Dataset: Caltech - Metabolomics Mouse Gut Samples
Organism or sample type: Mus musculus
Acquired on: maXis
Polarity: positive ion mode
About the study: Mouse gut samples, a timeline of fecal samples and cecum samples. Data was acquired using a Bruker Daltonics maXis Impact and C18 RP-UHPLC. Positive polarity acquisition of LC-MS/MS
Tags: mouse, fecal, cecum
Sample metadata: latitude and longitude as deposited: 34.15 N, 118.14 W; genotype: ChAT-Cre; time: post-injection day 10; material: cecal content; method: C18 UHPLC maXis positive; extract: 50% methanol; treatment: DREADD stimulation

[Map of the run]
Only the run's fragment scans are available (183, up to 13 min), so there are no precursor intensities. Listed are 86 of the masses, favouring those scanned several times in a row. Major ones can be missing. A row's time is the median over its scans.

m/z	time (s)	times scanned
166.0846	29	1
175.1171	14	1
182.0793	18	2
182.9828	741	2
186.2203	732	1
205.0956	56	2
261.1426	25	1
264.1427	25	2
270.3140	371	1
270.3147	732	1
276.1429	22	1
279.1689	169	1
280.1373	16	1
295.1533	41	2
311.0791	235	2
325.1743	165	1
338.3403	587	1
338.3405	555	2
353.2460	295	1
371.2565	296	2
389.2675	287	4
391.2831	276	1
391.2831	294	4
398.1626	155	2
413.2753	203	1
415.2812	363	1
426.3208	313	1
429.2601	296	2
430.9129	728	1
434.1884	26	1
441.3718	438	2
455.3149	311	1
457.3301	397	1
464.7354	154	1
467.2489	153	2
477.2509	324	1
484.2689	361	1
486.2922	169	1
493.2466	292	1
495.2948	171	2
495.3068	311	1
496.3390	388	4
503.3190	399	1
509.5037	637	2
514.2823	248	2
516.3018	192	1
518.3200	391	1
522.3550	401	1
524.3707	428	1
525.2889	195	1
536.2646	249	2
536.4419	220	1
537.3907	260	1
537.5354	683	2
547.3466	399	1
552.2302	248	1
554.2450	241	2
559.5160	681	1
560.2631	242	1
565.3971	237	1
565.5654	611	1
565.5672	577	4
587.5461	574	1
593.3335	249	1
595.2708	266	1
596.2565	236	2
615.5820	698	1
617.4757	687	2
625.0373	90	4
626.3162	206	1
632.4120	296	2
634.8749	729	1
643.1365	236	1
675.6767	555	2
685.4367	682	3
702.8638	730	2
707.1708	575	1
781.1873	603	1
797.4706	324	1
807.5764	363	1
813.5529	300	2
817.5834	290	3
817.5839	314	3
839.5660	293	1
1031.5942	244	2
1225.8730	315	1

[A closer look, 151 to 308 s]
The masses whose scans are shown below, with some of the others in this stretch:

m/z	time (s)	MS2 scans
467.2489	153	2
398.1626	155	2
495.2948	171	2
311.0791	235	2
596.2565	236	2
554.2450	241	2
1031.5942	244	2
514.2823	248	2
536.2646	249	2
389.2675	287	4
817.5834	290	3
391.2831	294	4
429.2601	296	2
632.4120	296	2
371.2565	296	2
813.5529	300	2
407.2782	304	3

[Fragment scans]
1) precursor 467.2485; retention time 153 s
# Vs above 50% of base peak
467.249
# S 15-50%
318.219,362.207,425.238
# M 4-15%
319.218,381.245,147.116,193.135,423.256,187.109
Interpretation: C22H35N4O7+; most likely C22H34N4O7 as [M+H]+. No structure assigned. A better scan would help confirm this. Estimated probability 0.80.
Possible structures for C22H34N4O7 [M+H]+ (probability):
- CC(=O)NC(CCCCN=c1ccn(CCCCC(NC(C)=O)C(=O)O)c(C)c1O)C(=O)O: 0.24
- not listed: 0.76
Peak formulas, by exact mass:
- m/z 147.116 C11H15+
- m/z 187.109 C13H15O+
- m/z 319.218 C15H31N2O5+
- m/z 381.245 C19H33N4O4+ loss of C3H2O3
- m/z 423.256 C21H35N4O5+ loss of CO2
- m/z 425.238 C20H33N4O6+ loss of C2H2O
- m/z 467.249 C22H35N4O7+ precursor

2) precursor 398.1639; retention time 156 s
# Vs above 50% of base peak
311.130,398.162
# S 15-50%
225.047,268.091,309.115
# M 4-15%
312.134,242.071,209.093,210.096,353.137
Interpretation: No confident formula. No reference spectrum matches.

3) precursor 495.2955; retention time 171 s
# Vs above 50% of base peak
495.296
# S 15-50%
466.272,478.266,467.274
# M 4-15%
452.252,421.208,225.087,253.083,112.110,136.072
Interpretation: Precursor loses NH3 to 478.266. By mass alone: 112.110 C7H14N+. No confident formula. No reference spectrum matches.

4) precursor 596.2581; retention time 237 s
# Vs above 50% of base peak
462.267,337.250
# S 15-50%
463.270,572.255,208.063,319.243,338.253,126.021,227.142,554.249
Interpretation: [M+H]+ of C26H45NO10S2; a weak lead is 3-Sulfocholyltaurine, CC(CCC(=O)NCCS(=O)(=O)O)C1CCC2C3C(O)CC4CC(OS(=O)(=O)O)CCC4(C)C3CC(O)C12C or something close to it. A better scan would help confirm this. Estimated probability 0.52.
Possible structures for C26H45NO10S2 [M+H]+ (probability):
- 3-Sulfocholyltaurine, CC(CCC(=O)NCCS(=O)(=O)O)C1CCC2C3C(O)CC4CC(OS(=O)(=O)O)CCC4(C)C3CC(O)C12C: 0.32
- CC(CCC(=O)NCCS(=O)(=O)O)C1CCC2C3C(OS(=O)(=O)O)CC4CC(O)CCC4(C)C3CC(O)C12C: 0.11
- CC(CCC(=O)NCCS(=O)(=O)O)C1CCC2C3C(OS(=O)(=O)O)C(O)C4CC(O)CCC4(C)C3CCC12C: 0.05
- not listed: 0.52
Peak formulas, by exact mass:
- m/z 126.021 C2H8NO3S+
- m/z 208.063 C7H14NO4S+
- m/z 227.142 C16H19O+

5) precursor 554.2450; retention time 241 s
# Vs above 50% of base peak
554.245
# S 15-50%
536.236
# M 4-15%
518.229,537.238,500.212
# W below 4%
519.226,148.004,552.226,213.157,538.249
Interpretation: Precursor loses 3 H2O to 500.212. No confident formula. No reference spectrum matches.

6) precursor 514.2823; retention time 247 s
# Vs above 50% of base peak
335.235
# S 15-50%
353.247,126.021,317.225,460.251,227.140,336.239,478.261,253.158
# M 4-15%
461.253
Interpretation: [M+H]+ of C26H43NO7S; best candidate, uncertain: 7-oxo-taurodeoxycholate, CC(CCC(=O)NCCS(=O)(=O)O)C1CCC2C3C(=O)CC4CC(O)CCC4(C)C3CC(O)C12C. Estimated probability 0.53.
Possible structures for C26H43NO7S [M+H]+ (probability):
- 7-oxo-taurodeoxycholate, CC(CCC(=O)NCCS(=O)(=O)O)C1CCC2C3C(=O)CC4CC(O)CCC4(C)C3CC(O)C12C: 0.53
- not listed: 0.47
Peak formulas, by exact mass:
- m/z 126.021 C2H8NO3S+
- m/z 227.140 C16H19O+

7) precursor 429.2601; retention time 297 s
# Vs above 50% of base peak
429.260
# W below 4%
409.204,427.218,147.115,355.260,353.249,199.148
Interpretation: Ion formula C24H38NaO5+; adduct and structure open. A better scan would help confirm this.

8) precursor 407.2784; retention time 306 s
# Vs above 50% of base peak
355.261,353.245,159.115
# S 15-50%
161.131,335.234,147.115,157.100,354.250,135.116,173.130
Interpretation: Ion formula C24H39O5+; adduct and structure open. Estimated probability 1.00.
Peak formulas, by exact mass:
- m/z 135.116 C10H15+
- m/z 147.115 C11H15+
- m/z 157.100 C12H13+
- m/z 159.115 C12H15+
- m/z 161.131 C12H17+
- m/z 173.130 C13H17+
- m/z 335.234 C24H31O+
- m/z 353.245 C24H33O2+ loss of 3 H2O

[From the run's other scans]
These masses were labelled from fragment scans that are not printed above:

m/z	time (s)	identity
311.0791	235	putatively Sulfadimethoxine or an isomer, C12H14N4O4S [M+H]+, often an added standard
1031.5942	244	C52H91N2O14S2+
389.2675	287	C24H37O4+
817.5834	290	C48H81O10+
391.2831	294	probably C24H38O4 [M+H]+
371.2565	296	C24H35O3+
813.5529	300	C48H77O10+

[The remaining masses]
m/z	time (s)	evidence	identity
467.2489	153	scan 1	probably C22H34N4O7 [M+H]+
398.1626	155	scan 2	unlabelled
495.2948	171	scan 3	unlabelled
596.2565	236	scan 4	tentatively 3-Sulfocholyltaurine or an isomer, C26H45NO10S2 [M+H]+
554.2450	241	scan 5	unlabelled
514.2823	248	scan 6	tentatively 7-oxo-taurodeoxycholate, C26H43NO7S [M+H]+
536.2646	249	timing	probably [M+Na]+ of the molecule that gives 514.2823 (tentatively 7-oxo-taurodeoxycholate)
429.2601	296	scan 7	probably C24H38NaO5+
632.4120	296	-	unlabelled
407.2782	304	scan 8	C24H39O5+

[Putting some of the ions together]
- At 248 s, 2 masses probably come from one molecule, tentatively 7-oxo-taurodeoxycholate (C26H43NO7S): 514.2823 [M+H]+ and 536.2646 [M+Na]+.